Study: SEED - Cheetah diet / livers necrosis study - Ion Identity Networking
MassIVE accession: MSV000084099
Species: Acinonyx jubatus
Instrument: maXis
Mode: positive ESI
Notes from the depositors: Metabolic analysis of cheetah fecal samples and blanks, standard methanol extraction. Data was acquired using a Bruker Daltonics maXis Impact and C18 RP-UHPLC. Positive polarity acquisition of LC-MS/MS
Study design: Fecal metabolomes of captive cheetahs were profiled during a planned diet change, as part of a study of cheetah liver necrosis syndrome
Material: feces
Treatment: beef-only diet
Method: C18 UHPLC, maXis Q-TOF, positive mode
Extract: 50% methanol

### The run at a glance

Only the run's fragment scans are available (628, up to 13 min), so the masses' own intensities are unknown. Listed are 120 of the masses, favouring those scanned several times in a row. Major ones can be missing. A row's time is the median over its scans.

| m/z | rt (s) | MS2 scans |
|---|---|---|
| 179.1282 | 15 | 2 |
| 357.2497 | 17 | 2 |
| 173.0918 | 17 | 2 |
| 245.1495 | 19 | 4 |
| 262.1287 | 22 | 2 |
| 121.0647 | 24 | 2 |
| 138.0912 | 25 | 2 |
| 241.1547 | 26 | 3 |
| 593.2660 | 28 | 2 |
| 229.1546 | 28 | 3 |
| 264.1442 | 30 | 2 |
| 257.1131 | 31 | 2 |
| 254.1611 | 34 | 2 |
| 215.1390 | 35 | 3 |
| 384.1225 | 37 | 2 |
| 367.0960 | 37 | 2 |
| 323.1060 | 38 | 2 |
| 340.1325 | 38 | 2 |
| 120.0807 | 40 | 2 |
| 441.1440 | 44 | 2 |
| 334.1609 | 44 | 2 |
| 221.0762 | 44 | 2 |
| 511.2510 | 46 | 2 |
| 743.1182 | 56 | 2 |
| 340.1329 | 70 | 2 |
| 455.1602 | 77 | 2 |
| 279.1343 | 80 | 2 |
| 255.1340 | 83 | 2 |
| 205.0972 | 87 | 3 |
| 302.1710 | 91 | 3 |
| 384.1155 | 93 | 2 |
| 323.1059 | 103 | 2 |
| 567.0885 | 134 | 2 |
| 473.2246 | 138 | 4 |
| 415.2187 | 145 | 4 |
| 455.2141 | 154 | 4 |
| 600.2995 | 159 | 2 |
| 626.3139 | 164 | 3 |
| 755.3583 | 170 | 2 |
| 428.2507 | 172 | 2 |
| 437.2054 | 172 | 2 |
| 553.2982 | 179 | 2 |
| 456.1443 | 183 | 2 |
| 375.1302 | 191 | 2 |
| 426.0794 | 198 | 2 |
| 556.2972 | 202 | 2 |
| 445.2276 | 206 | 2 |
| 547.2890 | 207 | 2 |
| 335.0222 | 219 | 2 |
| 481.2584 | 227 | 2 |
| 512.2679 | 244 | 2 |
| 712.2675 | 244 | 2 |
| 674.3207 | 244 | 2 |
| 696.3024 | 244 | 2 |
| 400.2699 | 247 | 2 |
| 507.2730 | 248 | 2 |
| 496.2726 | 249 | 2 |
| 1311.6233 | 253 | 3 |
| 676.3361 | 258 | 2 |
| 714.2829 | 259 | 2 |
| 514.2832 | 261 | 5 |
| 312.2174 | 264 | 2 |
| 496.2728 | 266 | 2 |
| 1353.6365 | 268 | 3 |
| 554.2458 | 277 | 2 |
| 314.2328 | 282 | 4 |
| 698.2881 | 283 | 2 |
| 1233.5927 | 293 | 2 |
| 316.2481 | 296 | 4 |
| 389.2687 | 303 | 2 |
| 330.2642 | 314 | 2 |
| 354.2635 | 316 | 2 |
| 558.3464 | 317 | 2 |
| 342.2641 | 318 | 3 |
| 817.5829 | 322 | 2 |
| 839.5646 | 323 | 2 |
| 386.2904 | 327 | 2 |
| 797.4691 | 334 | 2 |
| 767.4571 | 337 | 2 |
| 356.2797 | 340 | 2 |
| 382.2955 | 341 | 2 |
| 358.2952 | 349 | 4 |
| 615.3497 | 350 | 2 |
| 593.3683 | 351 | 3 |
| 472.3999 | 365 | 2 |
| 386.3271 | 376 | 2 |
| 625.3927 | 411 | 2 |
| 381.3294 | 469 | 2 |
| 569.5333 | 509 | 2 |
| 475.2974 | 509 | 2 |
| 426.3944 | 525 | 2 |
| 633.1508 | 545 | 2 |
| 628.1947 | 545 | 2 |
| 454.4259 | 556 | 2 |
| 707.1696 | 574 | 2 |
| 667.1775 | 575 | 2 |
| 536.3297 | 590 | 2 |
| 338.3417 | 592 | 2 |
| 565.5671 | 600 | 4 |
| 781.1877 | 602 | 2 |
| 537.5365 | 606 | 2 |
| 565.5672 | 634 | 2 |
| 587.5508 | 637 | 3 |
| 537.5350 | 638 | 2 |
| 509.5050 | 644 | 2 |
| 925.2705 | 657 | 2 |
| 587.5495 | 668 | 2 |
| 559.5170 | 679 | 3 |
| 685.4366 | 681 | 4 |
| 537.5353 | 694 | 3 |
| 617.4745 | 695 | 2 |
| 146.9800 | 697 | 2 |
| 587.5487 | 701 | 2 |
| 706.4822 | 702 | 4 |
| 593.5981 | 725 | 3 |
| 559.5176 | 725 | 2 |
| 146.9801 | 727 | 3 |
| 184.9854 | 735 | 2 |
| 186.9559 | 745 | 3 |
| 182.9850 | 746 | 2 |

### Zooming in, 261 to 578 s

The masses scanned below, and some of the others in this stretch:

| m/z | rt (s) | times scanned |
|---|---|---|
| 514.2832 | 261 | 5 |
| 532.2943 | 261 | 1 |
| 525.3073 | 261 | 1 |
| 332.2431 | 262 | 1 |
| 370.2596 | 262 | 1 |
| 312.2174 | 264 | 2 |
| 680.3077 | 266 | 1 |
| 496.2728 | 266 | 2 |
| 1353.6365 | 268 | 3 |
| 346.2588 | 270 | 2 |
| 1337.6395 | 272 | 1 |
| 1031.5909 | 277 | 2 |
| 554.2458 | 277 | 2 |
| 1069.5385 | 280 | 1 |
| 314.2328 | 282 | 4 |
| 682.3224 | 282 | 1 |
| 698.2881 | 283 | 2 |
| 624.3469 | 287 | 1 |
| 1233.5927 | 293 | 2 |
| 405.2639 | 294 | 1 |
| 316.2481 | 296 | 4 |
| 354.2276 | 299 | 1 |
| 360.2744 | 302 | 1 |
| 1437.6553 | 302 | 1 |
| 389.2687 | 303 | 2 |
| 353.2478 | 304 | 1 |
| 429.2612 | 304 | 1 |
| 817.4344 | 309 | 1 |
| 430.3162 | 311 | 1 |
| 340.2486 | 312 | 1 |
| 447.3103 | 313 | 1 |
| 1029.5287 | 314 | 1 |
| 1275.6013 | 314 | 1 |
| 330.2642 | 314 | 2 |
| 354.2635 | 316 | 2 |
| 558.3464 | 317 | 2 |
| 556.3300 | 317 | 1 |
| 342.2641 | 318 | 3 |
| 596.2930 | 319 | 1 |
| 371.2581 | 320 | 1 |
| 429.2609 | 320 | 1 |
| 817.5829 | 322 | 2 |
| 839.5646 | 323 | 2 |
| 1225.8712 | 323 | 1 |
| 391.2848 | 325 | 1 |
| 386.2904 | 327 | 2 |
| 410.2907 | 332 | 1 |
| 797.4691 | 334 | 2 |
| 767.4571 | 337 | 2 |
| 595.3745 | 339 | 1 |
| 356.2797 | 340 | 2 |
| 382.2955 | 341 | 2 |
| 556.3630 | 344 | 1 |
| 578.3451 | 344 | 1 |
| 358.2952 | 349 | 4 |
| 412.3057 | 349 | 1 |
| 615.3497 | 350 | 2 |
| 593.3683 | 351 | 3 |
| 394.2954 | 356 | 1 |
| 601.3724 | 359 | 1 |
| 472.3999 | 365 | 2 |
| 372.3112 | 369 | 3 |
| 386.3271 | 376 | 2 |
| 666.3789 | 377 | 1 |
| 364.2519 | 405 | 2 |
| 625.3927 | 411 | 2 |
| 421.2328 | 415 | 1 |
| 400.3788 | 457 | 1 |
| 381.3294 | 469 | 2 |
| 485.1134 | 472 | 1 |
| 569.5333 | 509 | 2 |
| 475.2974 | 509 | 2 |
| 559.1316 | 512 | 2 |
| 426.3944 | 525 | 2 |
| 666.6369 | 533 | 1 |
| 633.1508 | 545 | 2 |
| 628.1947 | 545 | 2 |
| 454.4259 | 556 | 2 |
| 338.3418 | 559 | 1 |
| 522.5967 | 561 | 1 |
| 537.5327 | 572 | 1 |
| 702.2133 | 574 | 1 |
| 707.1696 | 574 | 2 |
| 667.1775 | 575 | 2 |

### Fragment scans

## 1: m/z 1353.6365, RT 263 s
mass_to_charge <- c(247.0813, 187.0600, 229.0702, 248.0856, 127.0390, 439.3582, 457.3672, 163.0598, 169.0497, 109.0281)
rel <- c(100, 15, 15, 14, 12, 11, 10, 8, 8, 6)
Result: Tentative composition C63H101O31+.
Peak assignments: 109.0281 C6H5O2+; 127.0390 C6H7O3+; 163.0598 C6H11O5+; 169.0497 C8H9O4+; 187.0600 C8H11O5+; 229.0702 C10H13O6+; 247.0813 C10H15O7+; 439.3582 C30H47O2+; 457.3672 C30H49O3+

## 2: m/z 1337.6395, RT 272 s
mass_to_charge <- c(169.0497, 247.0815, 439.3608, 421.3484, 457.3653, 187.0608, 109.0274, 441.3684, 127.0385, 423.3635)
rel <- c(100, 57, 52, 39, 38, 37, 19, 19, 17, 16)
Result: C63H101O30+; most likely C63H100O30 as [M+H]+. No structure assigned.
Peak assignments: 127.0385 C6H7O3+; 169.0497 C8H9O4+; 187.0608 C8H11O5+; 247.0815 C10H15O7+

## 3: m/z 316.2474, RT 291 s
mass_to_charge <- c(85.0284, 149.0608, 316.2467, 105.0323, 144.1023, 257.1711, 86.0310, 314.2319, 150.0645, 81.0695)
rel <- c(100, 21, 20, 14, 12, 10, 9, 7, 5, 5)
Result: The ion is C17H34NO4+. Class: Fatty Acyls. A better scan would help confirm this.
Peak assignments: 81.0695 C6H9+; 85.0284 C4H5O2+; 144.1023 C7H14NO2+; 316.2467 C17H34NO4+ (precursor)

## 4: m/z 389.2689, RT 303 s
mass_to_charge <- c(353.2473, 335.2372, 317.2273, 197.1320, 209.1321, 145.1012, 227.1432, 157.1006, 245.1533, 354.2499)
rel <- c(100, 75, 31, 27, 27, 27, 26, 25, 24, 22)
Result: Likely 7-Ketodeoxycholic acid, CC(CCC(=O)O)C1CCC2C3C(=O)CC4CC(O)CCC4(C)C3CC(O)C12C (C24H38O5, [M+H-H2O]+). Class: Steroids and steroid derivatives.
Peak assignments: 145.1012 C11H13+; 157.1006 C12H13+; 197.1320 C15H17+; 209.1321 C16H17+; 227.1432 C16H19O+; 245.1533 C16H21O2+; 317.2273 C24H29+; 335.2372 C24H31O+ (loss of 3 H2O); 353.2473 C24H33O2+ (loss of 2 H2O)
Possible structures (probability): 7-Ketodeoxycholic acid, CC(CCC(=O)O)C1CCC2C3C(=O)CC4CC(O)CCC4(C)C3CC(O)C12C as [M+H-H2O]+ (74%); 9(11),(5beta)-Cholenic acid-3alpha-ol-12-one, CC(CCC(=O)O)C1CCC2C3CCC4CC(O)CCC4(C)C3=CC(=O)C12C as [M+H]+ (4%); not listed (22%)

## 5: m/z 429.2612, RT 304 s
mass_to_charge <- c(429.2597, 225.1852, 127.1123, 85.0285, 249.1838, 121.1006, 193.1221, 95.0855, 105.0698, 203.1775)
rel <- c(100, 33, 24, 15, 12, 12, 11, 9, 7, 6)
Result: Tentative composition C24H38NaO5+.
Peak assignments: 85.0285 C4H5O2+; 95.0855 C7H11+; 105.0698 C8H9+; 121.1006 C9H13+; 127.1123 C8H15O+; 193.1221 C12H17O2+; 225.1852 C14H25O2+; 429.2597 C24H38NaO5+ (precursor)

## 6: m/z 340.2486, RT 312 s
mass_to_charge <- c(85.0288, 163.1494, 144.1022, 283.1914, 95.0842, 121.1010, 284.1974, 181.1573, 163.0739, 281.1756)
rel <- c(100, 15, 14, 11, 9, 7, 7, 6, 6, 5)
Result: Level 3: CAR 12:2 | C19H33NO4 | [M+H]+. Double-bond position and branching are not determined.
Peak assignments: 85.0288 C4H5O2+; 121.1010 C9H13+; 144.1022 C7H14NO2+; 281.1756 C16H25O4+ (loss of C3H9N)

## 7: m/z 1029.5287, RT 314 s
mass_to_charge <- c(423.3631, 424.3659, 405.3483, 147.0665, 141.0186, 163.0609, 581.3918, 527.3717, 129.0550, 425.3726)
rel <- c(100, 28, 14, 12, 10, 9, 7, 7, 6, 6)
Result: [M+H]+ of C51H80O21: Pisumsaponin I, CC1OC(OC2C(OC3C(OC4CCC5(C)C(CCC6(C)C5CC=C5C7CC(C)(C)CC(OC(=O)CC(=O)O)C7(C)CCC56C)C4(C)CO)OC(C(=O)O)C(O)C3O)OC(CO)C(O)C2O)C(O)C(O)C1O, or an isomer much like it. Class: Prenol lipids.
Peak assignments: 129.0550 C6H9O3+; 141.0186 C6H5O4+; 163.0609 C6H11O5+; 423.3631 C30H47O+

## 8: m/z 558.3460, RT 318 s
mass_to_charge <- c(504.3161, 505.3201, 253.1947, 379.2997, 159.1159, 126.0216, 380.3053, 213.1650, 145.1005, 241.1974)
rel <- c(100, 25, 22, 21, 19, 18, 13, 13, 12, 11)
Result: C29H52NO7S+; most likely C29H51NO7S as [M+H]+. No structure assigned.

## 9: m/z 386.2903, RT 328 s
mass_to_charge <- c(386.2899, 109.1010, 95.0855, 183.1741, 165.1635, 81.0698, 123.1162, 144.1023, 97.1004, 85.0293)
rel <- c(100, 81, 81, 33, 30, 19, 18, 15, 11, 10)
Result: C21H40NO5+; most likely C21H39NO5 as [M+H]+. No structure assigned.
Peak assignments: 81.0698 C6H9+; 85.0293 C4H5O2+; 95.0855 C7H11+; 97.1004 C7H13+; 109.1010 C8H13+; 123.1162 C9H15+; 144.1023 C7H14NO2+; 165.1635 C12H21+; 183.1741 C12H23O+; 386.2899 C21H40NO5+ (precursor)

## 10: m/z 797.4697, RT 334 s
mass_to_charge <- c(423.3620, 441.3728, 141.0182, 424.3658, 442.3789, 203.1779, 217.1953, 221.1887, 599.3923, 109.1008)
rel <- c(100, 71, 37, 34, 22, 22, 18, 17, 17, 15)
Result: [M+H]+ of C42H68O14; a weak lead is Soyasaponin III, CC1(C)CC(O)C2(C)CCC3(C)C(=CCC4C5(C)CCC(OC6OC(C(=O)O)C(O)C(O)C6OC6OC(CO)C(O)C(O)C6O)C(C)(CO)C5CCC43C)C2C1 or something close to it. Class: Prenol lipids.
Peak assignments: 109.1008 C8H13+; 141.0182 C6H5O4+; 217.1953 C16H25+; 423.3620 C30H47O+; 441.3728 C30H49O2+; 599.3923 C36H55O7+

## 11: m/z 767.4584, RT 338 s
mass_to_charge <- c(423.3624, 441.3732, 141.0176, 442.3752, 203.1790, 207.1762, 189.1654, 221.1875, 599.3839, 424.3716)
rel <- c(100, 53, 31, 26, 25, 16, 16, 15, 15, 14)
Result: Tentative composition C41H67O13+. This ion alone may not settle the call.
Peak assignments: 141.0176 C6H5O4+; 203.1790 C15H23+; 423.3624 C30H47O+; 441.3732 C30H49O2+

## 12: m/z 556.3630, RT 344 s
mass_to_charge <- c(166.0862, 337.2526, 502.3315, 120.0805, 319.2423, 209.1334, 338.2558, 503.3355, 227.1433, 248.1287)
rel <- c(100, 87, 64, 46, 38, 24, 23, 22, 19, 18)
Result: [M+H]+ of Phe-CA (C33H49NO6); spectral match. CC(CCC(=O)NC(Cc1ccccc1)C(=O)O)C1CCC2C3C(O)CC4CC(O)CCC4(C)C3CC(O)C12C No standard was run, so an isomer is possible.
Peak assignments: 120.0805 C8H10N+ phenylalanine immonium; 166.0862 C9H12NO2+; 209.1334 C16H17+; 227.1433 C16H19O+; 248.1287 C14H18NO3+; 319.2423 C24H31+; 337.2526 C24H33O+; 502.3315 C33H44NO3+ (loss of 3 H2O)

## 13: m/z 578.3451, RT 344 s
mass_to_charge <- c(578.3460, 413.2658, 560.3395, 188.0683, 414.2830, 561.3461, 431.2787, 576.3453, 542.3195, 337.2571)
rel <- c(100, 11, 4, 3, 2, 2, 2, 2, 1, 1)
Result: Elutes with scan 12, and the two masses fit one molecule, C33H49NO6, as [M+H]+ there and [M+Na]+ here. [M+Na]+ of C33H49NO6: Phe-CA, CC(CCC(=O)NC(Cc1ccccc1)C(=O)O)C1CCC2C3C(O)CC4CC(O)CCC4(C)C3CC(O)C12C, or an isomer much like it. Class: Steroids and steroid derivatives.
Peak assignments: 188.0683 C9H11NNaO2+; 413.2658 C24H38NaO4+; 414.2830 C20H41NNaO6+; 431.2787 C26H39O5+; 578.3460 C33H49NNaO6+ (precursor)
Possible structures for C33H49NO6 [M+Na]+ (probability): Phe-CA, CC(CCC(=O)NC(Cc1ccccc1)C(=O)O)C1CCC2C3C(O)CC4CC(O)CCC4(C)C3CC(O)C12C (26%); not listed (74%)

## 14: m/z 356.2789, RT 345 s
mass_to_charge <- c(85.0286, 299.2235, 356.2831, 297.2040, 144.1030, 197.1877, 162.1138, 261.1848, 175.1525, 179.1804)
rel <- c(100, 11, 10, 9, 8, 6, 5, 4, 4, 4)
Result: Tentative composition C20H38NO4+. A better scan would help confirm this.
Peak assignments: 85.0286 C4H5O2+; 261.1848 C17H25O2+; 356.2831 C20H38NO4+ (precursor)

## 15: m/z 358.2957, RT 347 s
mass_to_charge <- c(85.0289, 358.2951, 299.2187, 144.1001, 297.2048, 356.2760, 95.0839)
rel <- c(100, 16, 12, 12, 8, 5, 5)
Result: The ion is C20H40NO4+. Class: Fatty Acyls. A better scan would help confirm this.
Peak assignments: 85.0289 C4H5O2+; 358.2951 C20H40NO4+ (precursor)

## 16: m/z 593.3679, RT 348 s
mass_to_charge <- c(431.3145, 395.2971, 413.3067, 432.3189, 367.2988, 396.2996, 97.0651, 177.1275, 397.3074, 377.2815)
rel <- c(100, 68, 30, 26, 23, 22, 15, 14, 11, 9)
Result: C33H53O9+; most likely C33H52O9 as [M+H]+. No structure assigned.

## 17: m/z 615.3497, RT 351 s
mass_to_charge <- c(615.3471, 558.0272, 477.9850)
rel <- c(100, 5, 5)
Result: Comes out with scan 16, and the two masses fit one molecule, C33H52O9, as [M+H]+ there and [M+Na]+ here. That would make the ion C33H52NaO9+.

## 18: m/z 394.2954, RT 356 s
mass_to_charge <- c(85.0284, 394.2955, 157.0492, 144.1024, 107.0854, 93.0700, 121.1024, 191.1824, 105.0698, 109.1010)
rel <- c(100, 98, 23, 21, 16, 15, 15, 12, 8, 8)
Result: The ion is C23H40NO4+. Class: Fatty Acyls.
Peak assignments: 85.0284 C4H5O2+; 93.0700 C7H9+; 105.0698 C8H9+; 107.0854 C8H11+; 109.1010 C8H13+; 144.1024 C7H14NO2+; 157.0492 C7H9O4+; 394.2955 C23H40NO4+ (precursor)

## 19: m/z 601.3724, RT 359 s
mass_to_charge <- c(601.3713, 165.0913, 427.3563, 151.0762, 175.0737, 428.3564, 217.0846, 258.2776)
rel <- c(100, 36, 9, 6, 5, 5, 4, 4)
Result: C33H54NaO8+; most likely C33H54O8 as [M+Na]+. No structure assigned. Class: Steroids and steroid derivatives. This ion alone may not settle the call.
Peak assignments: 151.0762 C9H11O2+; 165.0913 C10H13O2+; 175.0737 C9H12NaO2+; 427.3563 C29H47O2+; 601.3713 C33H54NaO8+ (precursor)

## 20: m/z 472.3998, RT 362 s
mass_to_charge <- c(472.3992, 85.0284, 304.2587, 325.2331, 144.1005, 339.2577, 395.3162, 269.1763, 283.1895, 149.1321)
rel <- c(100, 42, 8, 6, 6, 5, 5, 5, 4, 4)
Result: Fragments are those of a acylcarnitine. Mass fits CAR 20:0;O, C27H53NO5, as [M+H]+.
Peak assignments: 85.0284 C4H5O2+; 149.1321 C11H17+; 395.3162 C24H43O4+; 472.3992 C27H54NO5+ (precursor)

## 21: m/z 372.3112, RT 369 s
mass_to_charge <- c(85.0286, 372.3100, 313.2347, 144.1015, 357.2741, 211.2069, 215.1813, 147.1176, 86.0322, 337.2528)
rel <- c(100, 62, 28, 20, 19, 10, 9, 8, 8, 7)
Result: The ion is C21H42NO4+. Class: Fatty Acyls.
Peak assignments: 85.0286 C4H5O2+; 144.1015 C7H14NO2+; 147.1176 C11H15+; 372.3100 C21H42NO4+ (precursor)

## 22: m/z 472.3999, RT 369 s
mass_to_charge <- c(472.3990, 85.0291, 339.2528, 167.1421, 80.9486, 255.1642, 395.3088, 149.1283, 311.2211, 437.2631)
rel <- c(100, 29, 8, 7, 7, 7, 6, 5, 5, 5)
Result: Tentative composition C27H54NO5+.

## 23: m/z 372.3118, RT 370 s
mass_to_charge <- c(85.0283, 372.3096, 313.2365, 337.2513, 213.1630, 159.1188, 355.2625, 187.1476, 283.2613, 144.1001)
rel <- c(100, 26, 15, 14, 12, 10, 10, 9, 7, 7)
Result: Tentative composition C21H42NO4+. Class: Fatty Acyls.
Peak assignments: 85.0283 C4H5O2+; 187.1476 C14H19+; 313.2365 C18H33O4+ (loss of C3H9N); 372.3096 C21H42NO4+ (precursor)

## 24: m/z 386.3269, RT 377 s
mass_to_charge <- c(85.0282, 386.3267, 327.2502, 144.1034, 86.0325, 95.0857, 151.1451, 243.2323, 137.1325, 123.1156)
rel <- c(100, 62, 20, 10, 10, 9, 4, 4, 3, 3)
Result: The ion is C22H44NO4+. Class: Fatty Acyls.
Peak assignments: 85.0282 C4H5O2+; 95.0857 C7H11+; 386.3267 C22H44NO4+ (precursor)

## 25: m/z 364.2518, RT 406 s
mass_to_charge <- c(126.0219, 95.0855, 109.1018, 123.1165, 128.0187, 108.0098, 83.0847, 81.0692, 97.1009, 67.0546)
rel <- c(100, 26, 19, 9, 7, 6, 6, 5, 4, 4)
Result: [M+H]+, C18H37NO4S, CCCCCCCCCCCCCCCC(=O)NCCS(=O)(=O)O, Tau-C16:0 [level 2] The spectrum does not place double bonds or branches. (Lipids and lipid-like molecules > Fatty Acyls).
Peak assignments: 81.0692 C6H9+; 83.0847 C6H11+; 95.0855 C7H11+; 97.1009 C7H13+; 109.1018 C8H13+; 123.1165 C9H15+; 126.0219 C2H8NO3S+

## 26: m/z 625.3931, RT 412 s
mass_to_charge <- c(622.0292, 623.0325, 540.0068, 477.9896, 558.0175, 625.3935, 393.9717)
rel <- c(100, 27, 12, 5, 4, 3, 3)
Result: Tentative composition C34H57O10+. This spectrum alone may not be enough to confirm it. Some main peaks are unassigned, so the spectrum may be mixed.

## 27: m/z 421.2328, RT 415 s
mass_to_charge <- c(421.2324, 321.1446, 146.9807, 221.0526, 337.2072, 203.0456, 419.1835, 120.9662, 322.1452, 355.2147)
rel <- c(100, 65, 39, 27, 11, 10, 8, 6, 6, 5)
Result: [M+Na]+ of Tri(butoxyethyl)phosphate (C18H39O7P); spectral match. CCCCOCCOP(=O)(OCCOCCCC)OCCOCCCC No standard was run, so an isomer is possible. Compound class: Organic acids and derivatives > Organic phosphoric acids and derivatives.
Peak assignments: 321.1446 C12H27NaO6P+; 421.2324 C18H39NaO7P+ (precursor)

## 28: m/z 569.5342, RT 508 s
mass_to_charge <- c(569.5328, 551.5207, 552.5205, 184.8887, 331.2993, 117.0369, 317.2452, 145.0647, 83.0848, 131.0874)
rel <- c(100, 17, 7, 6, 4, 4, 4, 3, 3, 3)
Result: Likely inorganic or metal-containing ion. A better scan would help confirm this.

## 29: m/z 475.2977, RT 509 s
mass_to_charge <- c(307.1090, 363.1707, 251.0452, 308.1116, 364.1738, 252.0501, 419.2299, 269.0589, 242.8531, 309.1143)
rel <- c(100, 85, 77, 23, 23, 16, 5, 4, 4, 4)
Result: Tentative composition C28H44O4P+. This spectrum alone may not be enough to confirm it.

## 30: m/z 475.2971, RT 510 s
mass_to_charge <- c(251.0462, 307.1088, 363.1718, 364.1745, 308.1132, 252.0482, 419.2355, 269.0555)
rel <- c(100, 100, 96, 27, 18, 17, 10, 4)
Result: C28H44O4P+; most likely C28H43O4P as [M+H]+. No structure assigned. Class: Organic phosphoric acids and derivatives.
Peak assignments: 251.0462 C12H12O4P+; 307.1088 C16H20O4P+; 363.1718 C20H28O4P+; 419.2355 C24H36O4P+ (loss of C4H8)

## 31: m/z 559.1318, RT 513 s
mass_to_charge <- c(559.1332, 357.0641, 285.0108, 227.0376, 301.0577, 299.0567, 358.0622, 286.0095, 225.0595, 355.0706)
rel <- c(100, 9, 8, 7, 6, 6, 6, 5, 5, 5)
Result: Likely siloxane background ion.

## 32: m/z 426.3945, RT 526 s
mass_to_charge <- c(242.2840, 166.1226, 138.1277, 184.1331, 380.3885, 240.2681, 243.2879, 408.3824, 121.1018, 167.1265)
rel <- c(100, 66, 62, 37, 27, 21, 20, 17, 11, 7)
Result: C26H52NO3+; most likely C26H51NO3 as [M+H]+. No structure assigned. Class: Fatty Acyls.
Peak assignments: 121.1018 C9H13+; 138.1277 C9H16N+; 166.1226 C10H16NO+; 184.1331 C10H18NO2+; 240.2681 C16H34N+; 242.2840 C16H36N+; 380.3885 C25H50NO+ (loss of CH2O2); 408.3824 C26H50NO2+ (loss of H2O)
Possible structures for C26H51NO3 [M+H]+ (probability): CCCCCCCCCCCCCCCCNC(=O)CCCCCCCCC(=O)O (in silico) (18%); not listed (82%)

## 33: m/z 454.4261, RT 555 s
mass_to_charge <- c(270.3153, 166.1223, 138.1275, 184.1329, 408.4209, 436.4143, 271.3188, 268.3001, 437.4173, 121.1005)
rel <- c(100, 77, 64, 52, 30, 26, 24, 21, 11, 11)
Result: [M+H]+ of C28H55NO3; a weak lead is 10-(octadecylamino)-10-oxodecanoic acid, CCCCCCCCCCCCCCCCCCNC(=O)CCCCCCCCC(=O)O or something close to it. Class: Fatty Acyls.
Peak assignments: 121.1005 C9H13+; 138.1275 C9H16N+; 166.1223 C10H16NO+; 184.1329 C10H18NO2+; 268.3001 C18H38N+; 270.3153 C18H40N+; 408.4209 C27H54NO+ (loss of CH2O2); 436.4143 C28H54NO2+ (loss of H2O)

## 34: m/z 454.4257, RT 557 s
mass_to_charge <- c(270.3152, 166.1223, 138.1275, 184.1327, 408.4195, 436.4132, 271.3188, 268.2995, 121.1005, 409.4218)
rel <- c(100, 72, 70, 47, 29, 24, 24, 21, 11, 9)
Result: [M+H]+ of C28H55NO3; a weak lead is 10-(octadecylamino)-10-oxodecanoic acid, CCCCCCCCCCCCCCCCCCNC(=O)CCCCCCCCC(=O)O or something close to it. Class: Fatty Acyls.
Peak assignments: 121.1005 C9H13+; 138.1275 C9H16N+; 166.1223 C10H16NO+; 184.1327 C10H18NO2+; 268.2995 C18H38N+; 270.3152 C18H40N+; 408.4195 C27H54NO+ (loss of CH2O2)

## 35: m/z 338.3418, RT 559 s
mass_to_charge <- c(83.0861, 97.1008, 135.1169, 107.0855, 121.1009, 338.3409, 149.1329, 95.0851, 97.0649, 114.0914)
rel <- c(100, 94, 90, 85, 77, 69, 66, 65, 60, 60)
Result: C22H44NO+; most likely C22H43NO as [M+H]+. No structure assigned. Class: Fatty Acyls.
Peak assignments: 83.0861 C6H11+; 95.0851 C7H11+; 97.0649 C6H9O+; 97.1008 C7H13+; 107.0855 C8H11+; 114.0914 C6H12NO+; 121.1009 C9H13+; 135.1169 C10H15+; 149.1329 C11H17+; 338.3409 C22H44NO+ (precursor)

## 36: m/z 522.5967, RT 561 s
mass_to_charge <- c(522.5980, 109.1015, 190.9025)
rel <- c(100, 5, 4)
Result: Tentative composition C36H76N+. A better scan would help confirm this.

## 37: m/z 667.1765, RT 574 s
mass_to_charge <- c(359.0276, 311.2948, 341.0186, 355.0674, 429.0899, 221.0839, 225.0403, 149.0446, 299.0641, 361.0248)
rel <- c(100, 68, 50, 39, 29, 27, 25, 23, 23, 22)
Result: Likely siloxane background ion.

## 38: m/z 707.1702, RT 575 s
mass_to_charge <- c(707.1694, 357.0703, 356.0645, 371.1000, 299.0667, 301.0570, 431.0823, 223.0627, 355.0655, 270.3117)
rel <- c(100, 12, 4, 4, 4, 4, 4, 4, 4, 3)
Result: Likely siloxane background ion. A better scan would help confirm this.

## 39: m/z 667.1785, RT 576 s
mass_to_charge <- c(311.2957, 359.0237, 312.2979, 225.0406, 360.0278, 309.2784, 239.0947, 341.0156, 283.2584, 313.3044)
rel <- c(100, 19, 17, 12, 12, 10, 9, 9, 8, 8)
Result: Likely siloxane background ion. A better scan would help confirm this.

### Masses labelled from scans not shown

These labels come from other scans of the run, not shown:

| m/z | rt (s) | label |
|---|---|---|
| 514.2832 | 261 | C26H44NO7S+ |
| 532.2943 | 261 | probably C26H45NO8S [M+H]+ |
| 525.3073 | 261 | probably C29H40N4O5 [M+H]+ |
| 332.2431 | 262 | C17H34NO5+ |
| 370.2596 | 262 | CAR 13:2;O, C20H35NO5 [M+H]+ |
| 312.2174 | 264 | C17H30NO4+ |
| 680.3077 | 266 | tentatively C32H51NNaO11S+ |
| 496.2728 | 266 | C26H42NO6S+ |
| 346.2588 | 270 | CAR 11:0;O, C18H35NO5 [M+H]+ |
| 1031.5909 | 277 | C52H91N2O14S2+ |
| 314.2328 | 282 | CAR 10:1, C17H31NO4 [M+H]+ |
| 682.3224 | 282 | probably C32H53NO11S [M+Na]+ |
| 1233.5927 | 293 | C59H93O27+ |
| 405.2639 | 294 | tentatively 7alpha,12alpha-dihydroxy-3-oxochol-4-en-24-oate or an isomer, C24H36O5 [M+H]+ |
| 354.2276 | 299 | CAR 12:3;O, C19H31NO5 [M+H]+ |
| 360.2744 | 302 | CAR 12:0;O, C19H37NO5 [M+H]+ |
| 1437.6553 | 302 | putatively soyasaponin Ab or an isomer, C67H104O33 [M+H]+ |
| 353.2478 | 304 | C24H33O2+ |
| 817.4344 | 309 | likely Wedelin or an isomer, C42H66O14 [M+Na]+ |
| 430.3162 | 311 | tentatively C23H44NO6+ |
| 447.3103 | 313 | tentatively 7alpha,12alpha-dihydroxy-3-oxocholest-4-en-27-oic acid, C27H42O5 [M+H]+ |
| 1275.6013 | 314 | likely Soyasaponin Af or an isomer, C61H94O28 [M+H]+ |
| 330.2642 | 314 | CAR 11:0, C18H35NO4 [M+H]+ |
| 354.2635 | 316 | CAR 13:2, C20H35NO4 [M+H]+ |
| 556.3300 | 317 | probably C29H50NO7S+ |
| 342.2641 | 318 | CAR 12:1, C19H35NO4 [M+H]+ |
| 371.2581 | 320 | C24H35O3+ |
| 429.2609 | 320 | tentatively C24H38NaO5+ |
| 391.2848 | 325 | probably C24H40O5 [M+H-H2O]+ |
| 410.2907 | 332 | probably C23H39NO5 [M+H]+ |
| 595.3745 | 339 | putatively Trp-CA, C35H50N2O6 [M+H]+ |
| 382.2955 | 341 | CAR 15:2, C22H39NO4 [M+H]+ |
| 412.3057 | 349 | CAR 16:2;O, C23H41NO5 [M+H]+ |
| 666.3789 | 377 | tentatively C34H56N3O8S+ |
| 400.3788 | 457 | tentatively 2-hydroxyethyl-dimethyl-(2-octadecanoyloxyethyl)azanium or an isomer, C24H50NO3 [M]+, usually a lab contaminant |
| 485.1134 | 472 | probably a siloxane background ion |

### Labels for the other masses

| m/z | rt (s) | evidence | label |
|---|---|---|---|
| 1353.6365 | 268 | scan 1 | tentatively C63H101O31+ |
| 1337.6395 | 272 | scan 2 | probably C63H100O30 [M+H]+ |
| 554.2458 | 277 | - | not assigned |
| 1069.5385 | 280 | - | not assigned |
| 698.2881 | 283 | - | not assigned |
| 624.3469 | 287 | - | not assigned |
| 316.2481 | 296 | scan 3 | probably C17H34NO4+ |
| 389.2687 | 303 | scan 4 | likely 7-Ketodeoxycholic acid, C24H38O5 [M+H-H2O]+ |
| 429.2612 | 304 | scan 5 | tentatively C24H38NaO5+ |
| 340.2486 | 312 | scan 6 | CAR 12:2, C19H33NO4 [M+H]+ |
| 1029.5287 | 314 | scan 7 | Pisumsaponin I or an isomer, C51H80O21 [M+H]+ |
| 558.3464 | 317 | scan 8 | probably C29H51NO7S [M+H]+ |
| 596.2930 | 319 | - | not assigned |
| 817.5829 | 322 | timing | probably [2M+H]+ of the molecule that gives 391.2848 (C24H40O5) |
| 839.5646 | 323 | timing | probably [2M+Na]+ of the molecule that gives 391.2848 (C24H40O5) |
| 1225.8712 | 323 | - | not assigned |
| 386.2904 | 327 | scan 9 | probably C21H39NO5 [M+H]+ |
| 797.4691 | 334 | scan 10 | tentatively Soyasaponin III or an isomer, C42H68O14 [M+H]+ |
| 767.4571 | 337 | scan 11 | tentatively C41H67O13+ |
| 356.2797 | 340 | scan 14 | tentatively C20H38NO4+ |
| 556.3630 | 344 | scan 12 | putatively Phe-CA, C33H49NO6 [M+H]+ |
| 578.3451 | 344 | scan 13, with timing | probably [M+Na]+ of the molecule that gives 556.3630 (putatively Phe-CA) |
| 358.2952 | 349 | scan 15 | probably C20H40NO4+ |
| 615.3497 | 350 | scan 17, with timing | probably [M+Na]+ of the molecule that gives 593.3683 (C33H52O9) |
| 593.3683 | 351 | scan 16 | probably C33H52O9 [M+H]+ |
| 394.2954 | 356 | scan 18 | C23H40NO4+ |
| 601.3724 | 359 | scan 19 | probably C33H54O8 [M+Na]+ |
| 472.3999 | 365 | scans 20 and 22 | CAR 20:0;O, C27H53NO5 [M+H]+ |
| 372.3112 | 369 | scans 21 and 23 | C21H42NO4+ |
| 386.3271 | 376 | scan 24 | C22H44NO4+ |
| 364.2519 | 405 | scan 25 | putatively Tau-C16:0 or an isomer, C18H37NO4S [M+H]+ |
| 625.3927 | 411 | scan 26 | tentatively C34H57O10+ (the spectrum may be mixed) |
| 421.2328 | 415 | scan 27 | putatively Tri(butoxyethyl)phosphate, C18H39O7P [M+Na]+, usually a lab contaminant |
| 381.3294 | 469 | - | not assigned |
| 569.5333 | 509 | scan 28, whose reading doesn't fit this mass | not assigned |
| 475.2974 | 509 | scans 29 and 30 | probably C28H43O4P [M+H]+ |
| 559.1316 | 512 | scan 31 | probably a siloxane background ion |
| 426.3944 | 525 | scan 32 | probably C26H51NO3 [M+H]+ |
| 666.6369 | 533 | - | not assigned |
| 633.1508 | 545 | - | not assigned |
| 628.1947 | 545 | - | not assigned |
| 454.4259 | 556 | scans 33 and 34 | tentatively 10-(octadecylamino)-10-oxodecanoic acid or an isomer, C28H55NO3 [M+H]+, usually a lab contaminant |
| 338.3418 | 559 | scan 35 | probably C22H43NO [M+H]+ |
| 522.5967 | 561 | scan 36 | tentatively C36H76N+ |
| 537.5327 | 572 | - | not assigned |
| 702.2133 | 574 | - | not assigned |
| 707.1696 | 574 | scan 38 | probably a siloxane background ion |
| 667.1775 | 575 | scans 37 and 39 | probably a siloxane background ion |

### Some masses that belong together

- At 325 s, 3 masses probably come from one molecule, C24H40O5: 391.2848 [M+H-H2O]+, 817.5829 [2M+H]+ and 839.5646 [2M+Na]+.
- At 344 s, 2 masses probably come from one molecule, putatively Phe-CA (C33H49NO6): 556.3630 [M+H]+ and 578.3451 [M+Na]+.
- At 351 s, 2 masses probably come from one molecule, C33H52O9: 593.3683 [M+H]+ and 615.3497 [M+Na]+.